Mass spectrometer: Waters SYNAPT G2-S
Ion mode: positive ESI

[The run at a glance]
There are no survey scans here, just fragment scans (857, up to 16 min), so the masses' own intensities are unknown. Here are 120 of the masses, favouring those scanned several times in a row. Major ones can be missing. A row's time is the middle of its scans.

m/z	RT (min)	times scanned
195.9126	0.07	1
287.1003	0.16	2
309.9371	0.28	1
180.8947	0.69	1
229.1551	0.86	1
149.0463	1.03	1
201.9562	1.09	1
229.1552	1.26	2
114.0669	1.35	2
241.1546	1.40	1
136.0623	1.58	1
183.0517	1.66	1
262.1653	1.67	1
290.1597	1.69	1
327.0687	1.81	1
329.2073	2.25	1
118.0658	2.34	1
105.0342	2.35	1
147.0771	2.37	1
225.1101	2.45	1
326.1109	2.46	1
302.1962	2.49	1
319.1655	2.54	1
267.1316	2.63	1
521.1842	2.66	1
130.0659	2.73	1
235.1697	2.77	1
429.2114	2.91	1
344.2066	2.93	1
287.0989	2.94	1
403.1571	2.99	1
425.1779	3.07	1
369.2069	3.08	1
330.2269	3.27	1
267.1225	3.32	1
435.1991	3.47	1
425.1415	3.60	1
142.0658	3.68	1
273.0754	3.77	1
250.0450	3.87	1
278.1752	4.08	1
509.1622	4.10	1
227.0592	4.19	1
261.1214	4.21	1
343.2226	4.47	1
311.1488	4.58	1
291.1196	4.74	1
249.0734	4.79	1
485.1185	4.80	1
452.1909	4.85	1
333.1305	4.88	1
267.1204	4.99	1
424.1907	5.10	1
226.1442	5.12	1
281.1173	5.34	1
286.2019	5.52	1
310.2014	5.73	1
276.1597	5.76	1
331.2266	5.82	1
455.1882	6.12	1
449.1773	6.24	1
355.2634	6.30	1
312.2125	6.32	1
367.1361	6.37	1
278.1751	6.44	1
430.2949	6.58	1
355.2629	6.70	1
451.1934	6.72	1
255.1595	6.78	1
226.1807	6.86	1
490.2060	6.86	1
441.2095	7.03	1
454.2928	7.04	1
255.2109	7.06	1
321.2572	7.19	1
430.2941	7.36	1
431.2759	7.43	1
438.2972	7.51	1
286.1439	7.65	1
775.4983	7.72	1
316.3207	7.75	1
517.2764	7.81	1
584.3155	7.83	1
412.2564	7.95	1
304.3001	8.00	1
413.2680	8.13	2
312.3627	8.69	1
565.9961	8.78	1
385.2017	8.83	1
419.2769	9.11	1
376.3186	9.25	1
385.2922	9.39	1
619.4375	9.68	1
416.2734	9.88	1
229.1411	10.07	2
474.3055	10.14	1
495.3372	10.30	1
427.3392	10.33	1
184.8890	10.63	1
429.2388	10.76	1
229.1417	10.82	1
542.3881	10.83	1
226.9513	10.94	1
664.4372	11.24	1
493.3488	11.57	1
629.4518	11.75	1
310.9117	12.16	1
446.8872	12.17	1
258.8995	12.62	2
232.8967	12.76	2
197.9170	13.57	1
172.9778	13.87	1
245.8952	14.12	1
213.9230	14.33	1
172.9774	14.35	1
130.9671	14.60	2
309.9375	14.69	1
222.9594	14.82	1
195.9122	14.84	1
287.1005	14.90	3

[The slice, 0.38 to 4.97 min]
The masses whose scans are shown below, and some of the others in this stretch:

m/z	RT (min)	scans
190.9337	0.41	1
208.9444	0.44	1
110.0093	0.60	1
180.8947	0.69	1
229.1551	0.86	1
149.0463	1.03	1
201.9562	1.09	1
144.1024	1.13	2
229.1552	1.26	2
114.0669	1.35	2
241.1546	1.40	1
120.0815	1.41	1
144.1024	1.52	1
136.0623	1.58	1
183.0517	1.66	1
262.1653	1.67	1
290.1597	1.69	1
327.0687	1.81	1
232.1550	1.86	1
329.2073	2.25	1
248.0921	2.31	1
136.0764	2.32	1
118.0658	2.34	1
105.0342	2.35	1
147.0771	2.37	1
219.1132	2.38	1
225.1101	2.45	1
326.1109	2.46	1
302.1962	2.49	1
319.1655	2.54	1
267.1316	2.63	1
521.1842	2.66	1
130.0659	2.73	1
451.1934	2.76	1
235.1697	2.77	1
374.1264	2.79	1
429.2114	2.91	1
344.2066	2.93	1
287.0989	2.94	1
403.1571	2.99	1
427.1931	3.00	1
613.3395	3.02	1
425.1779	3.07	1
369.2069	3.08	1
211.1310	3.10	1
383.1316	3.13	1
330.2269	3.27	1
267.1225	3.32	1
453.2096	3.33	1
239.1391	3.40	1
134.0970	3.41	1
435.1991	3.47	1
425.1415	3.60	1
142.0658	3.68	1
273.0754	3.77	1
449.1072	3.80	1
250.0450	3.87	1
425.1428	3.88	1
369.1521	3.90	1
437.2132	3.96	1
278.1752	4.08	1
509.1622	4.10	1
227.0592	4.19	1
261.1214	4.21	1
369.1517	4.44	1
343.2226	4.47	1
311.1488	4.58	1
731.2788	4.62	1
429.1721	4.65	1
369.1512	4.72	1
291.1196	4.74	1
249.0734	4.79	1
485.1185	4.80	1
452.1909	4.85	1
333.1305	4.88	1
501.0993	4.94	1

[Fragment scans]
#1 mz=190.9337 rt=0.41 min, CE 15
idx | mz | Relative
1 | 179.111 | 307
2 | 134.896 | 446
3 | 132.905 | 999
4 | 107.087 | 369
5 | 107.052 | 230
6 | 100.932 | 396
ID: Likely inorganic or metal-containing ion. Estimated probability 0.80.

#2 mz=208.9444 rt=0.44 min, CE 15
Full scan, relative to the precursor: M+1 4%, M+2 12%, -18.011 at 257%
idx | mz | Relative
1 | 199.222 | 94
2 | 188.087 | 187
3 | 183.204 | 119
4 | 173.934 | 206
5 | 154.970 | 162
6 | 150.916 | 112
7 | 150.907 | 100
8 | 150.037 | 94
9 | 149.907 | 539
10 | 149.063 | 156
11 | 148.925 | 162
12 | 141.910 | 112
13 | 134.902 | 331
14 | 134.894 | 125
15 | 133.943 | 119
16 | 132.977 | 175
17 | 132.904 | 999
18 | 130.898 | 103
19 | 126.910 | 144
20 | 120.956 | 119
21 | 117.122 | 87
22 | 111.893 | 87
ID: Likely inorganic or metal-containing ion. This scan alone may not settle the call. Estimated probability 0.78.

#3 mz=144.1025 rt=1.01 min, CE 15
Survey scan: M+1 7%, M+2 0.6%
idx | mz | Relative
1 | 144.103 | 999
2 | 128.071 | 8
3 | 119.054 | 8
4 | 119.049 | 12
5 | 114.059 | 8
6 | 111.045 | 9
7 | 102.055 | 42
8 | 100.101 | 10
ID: Ion formula probably C7H14NO2+. Estimated probability 0.52.
Annotated peaks: 102.055: C4H8NO2+ (loss of C3H6) | 128.071: C6H10NO2+ (loss of CH4) | 144.103: precursor

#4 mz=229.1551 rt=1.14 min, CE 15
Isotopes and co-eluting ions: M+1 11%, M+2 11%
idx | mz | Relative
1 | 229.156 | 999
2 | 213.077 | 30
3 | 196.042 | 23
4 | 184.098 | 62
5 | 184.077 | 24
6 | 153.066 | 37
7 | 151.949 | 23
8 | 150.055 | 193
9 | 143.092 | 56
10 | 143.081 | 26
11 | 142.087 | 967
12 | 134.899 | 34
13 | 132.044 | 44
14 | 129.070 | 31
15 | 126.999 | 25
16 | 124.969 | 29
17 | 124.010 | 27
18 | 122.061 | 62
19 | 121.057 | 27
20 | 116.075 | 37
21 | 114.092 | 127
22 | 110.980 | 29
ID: Tentatively Tmap, CC(C(=O)N1CCCC1C(=O)[O-])[N+](C)(C)C (C11H21N2O3, [M]+). This scan alone may not settle the call. Estimated probability 0.63.
Ranked candidates for C11H20N2O3 [M]+: 63% Tmap, CC(C(=O)N1CCCC1C(=O)[O-])[N+](C)(C)C | 37% other
Annotated peaks: 114.092: C6H12NO+ | 122.061: C7H8NO+ | 142.087: C7H12NO2+ (loss of C4H9NO) | 184.098: C9H14NO3+ (loss of C2H7N) | 229.156: precursor

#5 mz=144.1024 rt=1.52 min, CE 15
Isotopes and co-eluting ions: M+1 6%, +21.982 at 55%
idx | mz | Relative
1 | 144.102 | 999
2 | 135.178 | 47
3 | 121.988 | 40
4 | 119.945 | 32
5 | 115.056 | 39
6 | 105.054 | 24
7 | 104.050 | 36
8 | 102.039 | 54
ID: Ion formula probably C7H14NO2+. This scan alone may not settle the call.

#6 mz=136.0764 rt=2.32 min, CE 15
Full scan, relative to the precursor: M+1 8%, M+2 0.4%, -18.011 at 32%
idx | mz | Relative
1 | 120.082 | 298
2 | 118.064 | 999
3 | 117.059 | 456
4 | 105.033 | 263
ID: Ion formula C8H10NO+; adduct and structure open. Estimated probability 0.95.
Annotated peaks: 105.033: C7H5O+ (loss of CH5N) | 118.064: C8H8N+ (loss of H2O)

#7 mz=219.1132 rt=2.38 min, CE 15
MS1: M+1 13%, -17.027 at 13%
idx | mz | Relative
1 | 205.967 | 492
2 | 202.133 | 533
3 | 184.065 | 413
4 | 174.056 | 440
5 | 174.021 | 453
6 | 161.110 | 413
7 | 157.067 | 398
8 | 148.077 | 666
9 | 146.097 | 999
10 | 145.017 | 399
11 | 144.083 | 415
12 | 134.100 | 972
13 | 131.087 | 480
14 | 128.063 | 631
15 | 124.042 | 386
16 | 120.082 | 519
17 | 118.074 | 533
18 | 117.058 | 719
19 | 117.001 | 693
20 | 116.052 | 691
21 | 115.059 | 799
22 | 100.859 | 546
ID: Ion formula probably C12H15N2O2+. Much of the strong signal is not assigned to this ion.

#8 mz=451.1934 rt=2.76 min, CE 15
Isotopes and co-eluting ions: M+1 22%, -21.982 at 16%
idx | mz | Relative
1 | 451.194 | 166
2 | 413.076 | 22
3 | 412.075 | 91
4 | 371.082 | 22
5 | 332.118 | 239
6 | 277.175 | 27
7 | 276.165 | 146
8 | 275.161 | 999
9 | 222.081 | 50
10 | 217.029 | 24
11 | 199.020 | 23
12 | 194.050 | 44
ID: C21H32NaO9+; most likely C21H32O9 as [M+Na]+. No structure assigned. Estimated probability 0.96.
Annotated peaks: 275.161: C15H24NaO3+ | 451.194: precursor

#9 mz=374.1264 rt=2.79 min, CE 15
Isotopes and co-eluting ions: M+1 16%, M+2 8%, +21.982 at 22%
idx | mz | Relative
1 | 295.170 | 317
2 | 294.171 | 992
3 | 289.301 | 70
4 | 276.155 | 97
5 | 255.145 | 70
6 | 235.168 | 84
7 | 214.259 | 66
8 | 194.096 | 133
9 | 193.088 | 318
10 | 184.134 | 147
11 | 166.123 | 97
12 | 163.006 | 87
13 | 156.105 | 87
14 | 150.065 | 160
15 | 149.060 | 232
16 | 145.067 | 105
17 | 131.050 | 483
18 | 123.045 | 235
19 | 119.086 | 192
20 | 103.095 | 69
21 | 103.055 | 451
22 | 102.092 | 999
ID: C16H24NO7S+; most likely C16H23NO7S as [M+H]+. No structure assigned. Estimated probability 0.92.
Ranked candidates for C16H23NO7S [M+H]+: 31% O=C(CCCCc1ccc(O)c(OS(=O)(=O)O)c1)N1CCC(O)CC1 | 69% other
Annotated peaks: 102.092: C5H12NO+ | 103.055: C8H7+ | 119.086: C9H11+ | 123.045: C7H7O2+ | 131.050: C9H7O+ | 145.067: C7H13OS+ | 149.060: C9H9O2+ | 163.006: C5H7O4S+ | 166.123: C10H16NO+ | 184.134: C10H18NO2+ | 193.088: C8H17O3S+ | 194.096: C14H12N+ | 235.168: C15H23O2+ | 294.171: C16H24NO4+ (loss of SO3)

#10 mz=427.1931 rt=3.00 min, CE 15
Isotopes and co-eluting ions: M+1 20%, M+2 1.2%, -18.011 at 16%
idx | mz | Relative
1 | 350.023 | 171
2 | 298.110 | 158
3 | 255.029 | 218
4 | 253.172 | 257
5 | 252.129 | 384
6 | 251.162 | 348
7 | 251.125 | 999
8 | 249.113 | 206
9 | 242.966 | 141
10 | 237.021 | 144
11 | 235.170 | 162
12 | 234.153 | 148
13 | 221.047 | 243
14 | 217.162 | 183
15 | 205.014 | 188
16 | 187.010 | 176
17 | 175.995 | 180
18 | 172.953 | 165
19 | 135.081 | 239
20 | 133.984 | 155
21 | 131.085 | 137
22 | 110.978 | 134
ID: Ion formula C19H32NaO9+; adduct and structure open. This scan alone may not settle the call. Much of the strong signal is not assigned to this ion.

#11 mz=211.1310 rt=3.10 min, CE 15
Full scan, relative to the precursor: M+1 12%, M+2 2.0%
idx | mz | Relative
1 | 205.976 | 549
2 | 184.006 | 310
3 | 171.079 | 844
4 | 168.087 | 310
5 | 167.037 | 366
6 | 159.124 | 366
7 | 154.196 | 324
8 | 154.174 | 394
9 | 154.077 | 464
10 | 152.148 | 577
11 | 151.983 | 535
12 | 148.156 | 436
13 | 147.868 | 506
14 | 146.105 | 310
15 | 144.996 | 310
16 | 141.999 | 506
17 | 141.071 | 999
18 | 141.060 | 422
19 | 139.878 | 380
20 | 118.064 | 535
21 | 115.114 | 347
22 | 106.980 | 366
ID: Small ions: 148.156 C5H18N5+.

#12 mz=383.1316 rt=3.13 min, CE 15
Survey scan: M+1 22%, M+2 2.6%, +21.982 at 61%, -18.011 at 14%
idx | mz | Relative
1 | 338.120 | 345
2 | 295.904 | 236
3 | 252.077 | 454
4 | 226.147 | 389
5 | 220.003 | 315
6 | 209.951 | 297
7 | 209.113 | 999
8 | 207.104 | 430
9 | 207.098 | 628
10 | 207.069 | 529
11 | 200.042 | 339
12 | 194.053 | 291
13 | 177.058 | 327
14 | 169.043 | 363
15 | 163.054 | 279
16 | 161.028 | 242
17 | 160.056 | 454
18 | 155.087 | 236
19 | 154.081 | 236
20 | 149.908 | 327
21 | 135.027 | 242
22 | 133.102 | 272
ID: Ion formula probably C16H24NaO9+. The call may need more than this one scan.

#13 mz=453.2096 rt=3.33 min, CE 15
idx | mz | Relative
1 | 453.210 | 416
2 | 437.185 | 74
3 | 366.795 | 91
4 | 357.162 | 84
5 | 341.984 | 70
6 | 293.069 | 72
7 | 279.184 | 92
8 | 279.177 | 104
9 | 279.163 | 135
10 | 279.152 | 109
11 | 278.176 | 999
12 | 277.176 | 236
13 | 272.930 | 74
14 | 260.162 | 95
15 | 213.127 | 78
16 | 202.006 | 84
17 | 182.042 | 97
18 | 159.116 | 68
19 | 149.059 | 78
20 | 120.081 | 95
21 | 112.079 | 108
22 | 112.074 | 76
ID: Losses from the precursor: C6H8O6 to 277.176. Small ions: 120.081 C8H10N+.

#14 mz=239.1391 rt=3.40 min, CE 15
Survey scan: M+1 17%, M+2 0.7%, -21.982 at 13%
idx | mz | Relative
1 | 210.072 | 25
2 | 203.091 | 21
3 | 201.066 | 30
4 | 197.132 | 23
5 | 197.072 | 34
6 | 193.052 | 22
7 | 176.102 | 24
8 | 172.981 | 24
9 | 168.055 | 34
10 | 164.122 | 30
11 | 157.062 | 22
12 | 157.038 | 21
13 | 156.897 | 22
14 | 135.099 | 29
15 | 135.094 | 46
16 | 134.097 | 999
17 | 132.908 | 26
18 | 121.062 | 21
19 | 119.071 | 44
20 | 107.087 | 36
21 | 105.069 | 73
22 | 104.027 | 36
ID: Ion formula probably C12H19N2O3+. This scan alone may not settle the call. Estimated probability 0.80.
Annotated peaks: 105.069: C8H9+ | 119.071: C5H11O3+ | 134.097: C9H12N+

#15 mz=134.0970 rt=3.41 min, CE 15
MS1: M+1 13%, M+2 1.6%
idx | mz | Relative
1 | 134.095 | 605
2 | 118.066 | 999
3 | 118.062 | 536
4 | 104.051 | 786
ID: C9H12N+; most likely C9H11N as [M+H]+. No structure assigned. Estimated probability 0.72.
Ranked candidates for C9H11N [M+H]+: 21% 2,4,6-trimethyl-1-azacyclohepta-2,4,6,7-tetraene, CC1=C=NC(C)=CC(C)=C1 | 8% 5-Isopropenyl-2-methylpyridine, C=C(C)c1ccc(C)nc1 | 6% (2-propylcyclopenta-2,4-dien-1-ylidene)methanimine, CCCC1=CC=CC1=C=N | 65% other
Annotated peaks: 104.051: C7H6N+ (loss of C2H6) | 118.066: C8H8N+ (loss of CH4) | 134.095: precursor

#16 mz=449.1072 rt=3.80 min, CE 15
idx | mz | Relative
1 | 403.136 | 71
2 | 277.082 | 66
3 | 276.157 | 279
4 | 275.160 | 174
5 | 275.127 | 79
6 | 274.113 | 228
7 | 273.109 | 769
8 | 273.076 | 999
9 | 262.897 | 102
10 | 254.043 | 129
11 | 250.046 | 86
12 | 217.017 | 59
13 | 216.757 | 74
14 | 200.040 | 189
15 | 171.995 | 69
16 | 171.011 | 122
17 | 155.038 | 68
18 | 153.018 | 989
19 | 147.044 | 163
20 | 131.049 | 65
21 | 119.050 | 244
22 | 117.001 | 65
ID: Ion formula C21H21O11+; adduct and structure open. Estimated probability 0.95. Likely class: Flavonoids.
Annotated peaks: 119.050: C8H7O+ | 131.049: C9H7O+ | 147.044: C9H7O2+ | 153.018: C7H5O4+ | 273.076: C15H13O5+

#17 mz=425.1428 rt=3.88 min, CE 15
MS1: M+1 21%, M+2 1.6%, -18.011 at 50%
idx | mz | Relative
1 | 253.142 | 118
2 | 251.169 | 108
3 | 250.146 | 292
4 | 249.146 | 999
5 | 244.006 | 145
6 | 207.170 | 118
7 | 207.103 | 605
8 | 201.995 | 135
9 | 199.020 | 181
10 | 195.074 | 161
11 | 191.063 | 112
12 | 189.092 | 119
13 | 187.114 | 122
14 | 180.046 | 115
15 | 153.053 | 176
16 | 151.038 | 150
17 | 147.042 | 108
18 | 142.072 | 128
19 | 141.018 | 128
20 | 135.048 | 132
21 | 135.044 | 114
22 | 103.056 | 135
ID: Ion formula probably C20H25O10+. This scan alone may not settle the call.

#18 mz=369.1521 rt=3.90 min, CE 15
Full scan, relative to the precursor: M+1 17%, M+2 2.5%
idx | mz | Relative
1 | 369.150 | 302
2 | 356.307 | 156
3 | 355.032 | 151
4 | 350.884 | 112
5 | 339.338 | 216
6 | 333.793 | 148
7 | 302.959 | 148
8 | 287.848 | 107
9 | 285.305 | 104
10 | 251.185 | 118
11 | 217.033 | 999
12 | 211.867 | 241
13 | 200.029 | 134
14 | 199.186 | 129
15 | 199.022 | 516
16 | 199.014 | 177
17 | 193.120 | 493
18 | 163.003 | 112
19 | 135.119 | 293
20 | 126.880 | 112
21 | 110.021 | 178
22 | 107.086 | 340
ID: Ion formula probably C16H26NaO8+. Estimated probability 0.60.
Annotated peaks: 107.086: C8H11+ | 193.120: C10H18NaO2+ | 199.022: C6H8NaO6+ | 369.150: precursor

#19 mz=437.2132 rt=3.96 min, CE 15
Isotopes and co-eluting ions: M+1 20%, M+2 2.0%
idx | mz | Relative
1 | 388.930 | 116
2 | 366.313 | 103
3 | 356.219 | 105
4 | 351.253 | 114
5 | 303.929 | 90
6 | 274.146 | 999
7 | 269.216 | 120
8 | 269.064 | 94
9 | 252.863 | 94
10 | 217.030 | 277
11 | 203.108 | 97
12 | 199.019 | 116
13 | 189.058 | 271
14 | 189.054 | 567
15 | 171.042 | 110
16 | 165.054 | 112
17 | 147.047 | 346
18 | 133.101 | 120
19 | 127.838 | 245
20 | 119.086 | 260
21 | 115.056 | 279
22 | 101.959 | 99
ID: Small ions: 133.101 C10H13+, 119.086 C9H11+.

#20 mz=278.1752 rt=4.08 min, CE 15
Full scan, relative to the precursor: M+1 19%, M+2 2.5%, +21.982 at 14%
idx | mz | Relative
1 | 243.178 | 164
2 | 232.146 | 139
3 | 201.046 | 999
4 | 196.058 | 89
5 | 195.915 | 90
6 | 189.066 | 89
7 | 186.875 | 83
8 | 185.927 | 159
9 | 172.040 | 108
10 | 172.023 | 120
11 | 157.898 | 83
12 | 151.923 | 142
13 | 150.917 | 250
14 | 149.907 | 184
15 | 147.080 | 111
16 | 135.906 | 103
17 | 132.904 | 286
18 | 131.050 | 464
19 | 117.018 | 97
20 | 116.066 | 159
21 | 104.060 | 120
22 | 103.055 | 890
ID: Ion formula probably C16H24NO3+. Much of the strong signal is not assigned to this ion.

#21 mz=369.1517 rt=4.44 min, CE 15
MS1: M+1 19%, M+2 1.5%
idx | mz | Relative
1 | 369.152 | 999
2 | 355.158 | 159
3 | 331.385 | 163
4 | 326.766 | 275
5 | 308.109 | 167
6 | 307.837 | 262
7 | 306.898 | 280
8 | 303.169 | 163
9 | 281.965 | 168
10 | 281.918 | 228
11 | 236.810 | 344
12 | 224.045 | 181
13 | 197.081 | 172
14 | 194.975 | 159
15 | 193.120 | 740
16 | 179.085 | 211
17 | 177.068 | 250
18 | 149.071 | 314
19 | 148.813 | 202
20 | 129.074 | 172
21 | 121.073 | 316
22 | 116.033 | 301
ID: Ion formula probably C16H26NaO8+. This scan alone may not settle the call. Much of the strong signal is not assigned to this ion.

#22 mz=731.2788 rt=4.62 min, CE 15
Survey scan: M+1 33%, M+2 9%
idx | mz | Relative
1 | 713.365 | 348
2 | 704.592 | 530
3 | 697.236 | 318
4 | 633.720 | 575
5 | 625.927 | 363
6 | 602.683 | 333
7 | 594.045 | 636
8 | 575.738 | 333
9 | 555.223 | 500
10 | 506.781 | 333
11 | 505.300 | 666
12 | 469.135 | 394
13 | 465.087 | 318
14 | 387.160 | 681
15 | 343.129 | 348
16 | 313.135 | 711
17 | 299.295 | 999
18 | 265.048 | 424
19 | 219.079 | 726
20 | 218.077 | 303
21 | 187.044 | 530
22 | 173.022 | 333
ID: Candidate ion formulas, none certain: C39H43N2O12+, score 0.17.

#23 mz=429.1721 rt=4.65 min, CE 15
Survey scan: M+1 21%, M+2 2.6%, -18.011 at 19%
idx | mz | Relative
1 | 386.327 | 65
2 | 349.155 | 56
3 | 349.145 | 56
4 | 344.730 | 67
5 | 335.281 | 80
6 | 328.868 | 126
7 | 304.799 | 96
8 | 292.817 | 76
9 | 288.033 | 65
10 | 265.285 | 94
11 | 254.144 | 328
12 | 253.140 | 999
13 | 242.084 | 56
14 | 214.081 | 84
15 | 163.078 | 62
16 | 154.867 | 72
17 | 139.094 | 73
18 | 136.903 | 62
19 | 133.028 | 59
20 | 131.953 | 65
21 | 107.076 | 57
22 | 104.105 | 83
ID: Ion formula C18H30NaO10+; adduct and structure open. This scan alone may not settle the call. Estimated probability 0.96.
Annotated peaks: 133.028: C8H5O2+ | 253.140: C12H22NaO4+ | 349.145: C13H26NaO9+ (loss of C5H4O)

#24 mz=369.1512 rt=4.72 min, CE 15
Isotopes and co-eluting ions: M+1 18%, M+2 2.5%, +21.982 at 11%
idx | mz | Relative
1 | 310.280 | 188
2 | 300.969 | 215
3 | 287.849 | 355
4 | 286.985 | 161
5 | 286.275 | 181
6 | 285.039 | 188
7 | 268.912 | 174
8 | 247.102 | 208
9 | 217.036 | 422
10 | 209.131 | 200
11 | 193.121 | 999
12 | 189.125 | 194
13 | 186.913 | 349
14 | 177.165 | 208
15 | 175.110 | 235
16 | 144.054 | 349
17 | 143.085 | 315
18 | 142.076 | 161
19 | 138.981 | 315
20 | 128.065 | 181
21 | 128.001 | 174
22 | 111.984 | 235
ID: Ion formula probably C16H26NaO8+. This scan alone may not settle the call. Much of the strong signal is not assigned to this ion.

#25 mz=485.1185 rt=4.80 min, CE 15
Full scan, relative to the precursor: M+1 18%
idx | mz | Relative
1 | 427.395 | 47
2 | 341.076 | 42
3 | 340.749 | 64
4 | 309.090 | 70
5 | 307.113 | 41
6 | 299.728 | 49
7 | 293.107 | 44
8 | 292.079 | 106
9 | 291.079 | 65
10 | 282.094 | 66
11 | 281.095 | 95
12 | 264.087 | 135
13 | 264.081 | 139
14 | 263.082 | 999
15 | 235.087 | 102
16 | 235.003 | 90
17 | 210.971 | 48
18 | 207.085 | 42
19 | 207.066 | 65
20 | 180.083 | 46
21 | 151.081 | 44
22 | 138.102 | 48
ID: Candidate ion formulas, none certain: C15H27N4O10P2+, score 0.09.

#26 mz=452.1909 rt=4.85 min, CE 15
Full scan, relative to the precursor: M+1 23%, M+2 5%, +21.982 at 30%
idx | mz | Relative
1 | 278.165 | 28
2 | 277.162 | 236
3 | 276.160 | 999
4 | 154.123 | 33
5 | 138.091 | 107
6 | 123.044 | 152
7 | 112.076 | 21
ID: C22H30NO9+; most likely C22H29NO9 as [M+H]+. No structure assigned. Estimated probability 0.93. Likely class: Organooxygen compounds.
Ranked candidates for C22H29NO9 [M+H]+: 8% O=C(O)C1OC(Oc2cc(CCC=CC(=O)N3CCCCC3)ccc2O)C(O)C(O)C1O (in silico) | 3% O=C(O)C1OC(Oc2ccc(CCC=CC(=O)N3CCCCC3)cc2O)C(O)C(O)C1O (in silico) | 89% other
Annotated peaks: 123.044: C7H7O2+ | 138.091: C8H12NO+ | 276.160: C16H22NO3+

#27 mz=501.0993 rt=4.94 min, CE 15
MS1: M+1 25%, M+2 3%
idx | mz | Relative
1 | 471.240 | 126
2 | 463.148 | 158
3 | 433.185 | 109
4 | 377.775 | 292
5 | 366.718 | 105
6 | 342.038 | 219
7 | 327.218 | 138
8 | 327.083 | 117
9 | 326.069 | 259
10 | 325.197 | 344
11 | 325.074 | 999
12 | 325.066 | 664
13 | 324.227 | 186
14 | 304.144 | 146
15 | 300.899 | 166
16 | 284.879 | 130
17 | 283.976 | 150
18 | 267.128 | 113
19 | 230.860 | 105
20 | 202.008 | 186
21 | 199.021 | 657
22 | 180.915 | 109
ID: Ion formula probably C22H22NaO12+.

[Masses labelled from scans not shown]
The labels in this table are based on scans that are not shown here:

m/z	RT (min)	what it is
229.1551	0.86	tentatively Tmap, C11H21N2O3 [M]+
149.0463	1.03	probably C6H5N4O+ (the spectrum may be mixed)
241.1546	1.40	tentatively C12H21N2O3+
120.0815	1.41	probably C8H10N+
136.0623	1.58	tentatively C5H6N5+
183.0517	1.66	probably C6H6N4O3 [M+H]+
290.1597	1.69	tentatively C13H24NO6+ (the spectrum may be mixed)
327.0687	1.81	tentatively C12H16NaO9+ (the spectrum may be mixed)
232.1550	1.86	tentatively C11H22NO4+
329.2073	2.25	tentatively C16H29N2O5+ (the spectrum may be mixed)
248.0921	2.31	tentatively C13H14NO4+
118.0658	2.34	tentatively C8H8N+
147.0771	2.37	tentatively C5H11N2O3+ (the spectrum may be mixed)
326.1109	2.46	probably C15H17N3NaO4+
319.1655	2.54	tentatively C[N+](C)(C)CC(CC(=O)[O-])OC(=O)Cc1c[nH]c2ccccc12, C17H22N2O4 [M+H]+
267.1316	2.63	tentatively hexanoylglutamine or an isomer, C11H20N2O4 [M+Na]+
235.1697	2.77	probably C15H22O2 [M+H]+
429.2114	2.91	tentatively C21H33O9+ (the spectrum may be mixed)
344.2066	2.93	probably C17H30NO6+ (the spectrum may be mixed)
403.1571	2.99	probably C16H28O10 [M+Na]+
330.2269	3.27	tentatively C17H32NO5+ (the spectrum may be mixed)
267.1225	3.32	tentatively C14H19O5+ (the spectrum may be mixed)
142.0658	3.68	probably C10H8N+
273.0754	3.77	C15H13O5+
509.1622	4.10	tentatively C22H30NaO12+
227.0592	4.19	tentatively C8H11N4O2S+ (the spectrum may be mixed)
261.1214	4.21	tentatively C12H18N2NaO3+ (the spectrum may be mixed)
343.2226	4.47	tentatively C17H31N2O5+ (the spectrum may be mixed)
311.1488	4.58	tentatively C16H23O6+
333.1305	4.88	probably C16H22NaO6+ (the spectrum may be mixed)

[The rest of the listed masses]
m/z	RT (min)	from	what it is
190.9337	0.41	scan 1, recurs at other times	probably an inorganic or metal-containing ion (perhaps background, or a peak's tail)
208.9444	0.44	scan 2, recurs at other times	probably an inorganic or metal-containing ion (perhaps background, or a peak's tail)
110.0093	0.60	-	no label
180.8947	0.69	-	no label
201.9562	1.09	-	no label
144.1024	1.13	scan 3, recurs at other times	tentatively C7H14NO2+ (perhaps background, or a peak's tail)
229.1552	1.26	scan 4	tentatively Tmap, C11H21N2O3 [M]+
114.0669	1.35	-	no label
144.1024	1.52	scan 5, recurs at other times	tentatively C7H14NO2+ (perhaps background, or a peak's tail)
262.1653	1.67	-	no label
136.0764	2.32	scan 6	C8H10NO+
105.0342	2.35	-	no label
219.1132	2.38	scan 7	tentatively C12H15N2O2+ (the spectrum may be mixed)
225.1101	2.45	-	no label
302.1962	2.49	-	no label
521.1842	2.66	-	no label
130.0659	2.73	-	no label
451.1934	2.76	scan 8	probably C21H32O9 [M+Na]+
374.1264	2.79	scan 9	probably C16H23NO7S [M+H]+
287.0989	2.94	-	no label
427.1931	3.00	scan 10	probably C19H32NaO9+ (the spectrum may be mixed)
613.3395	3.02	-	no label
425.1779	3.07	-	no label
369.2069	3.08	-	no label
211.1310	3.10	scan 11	no label
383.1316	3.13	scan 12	tentatively C16H24NaO9+
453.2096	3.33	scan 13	no label
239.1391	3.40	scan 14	tentatively C12H19N2O3+
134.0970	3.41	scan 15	probably C9H11N [M+H]+
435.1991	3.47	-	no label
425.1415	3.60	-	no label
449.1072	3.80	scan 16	C21H21O11+
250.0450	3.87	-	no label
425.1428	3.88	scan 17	tentatively C20H25O10+
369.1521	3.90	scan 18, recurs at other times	tentatively C16H26NaO8+ (perhaps background, or a peak's tail)
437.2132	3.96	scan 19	no label
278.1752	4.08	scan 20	tentatively C16H24NO3+ (the spectrum may be mixed)
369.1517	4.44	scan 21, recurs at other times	tentatively C16H26NaO8+ (the spectrum may be mixed) (perhaps background, or a peak's tail)
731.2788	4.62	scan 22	no label
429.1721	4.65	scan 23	probably C18H30NaO10+
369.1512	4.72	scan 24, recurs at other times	tentatively C16H26NaO8+ (the spectrum may be mixed) (perhaps background, or a peak's tail)
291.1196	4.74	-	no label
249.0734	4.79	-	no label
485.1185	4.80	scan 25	no label
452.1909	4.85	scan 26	probably C22H29NO9 [M+H]+
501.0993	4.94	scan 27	tentatively C22H22NaO12+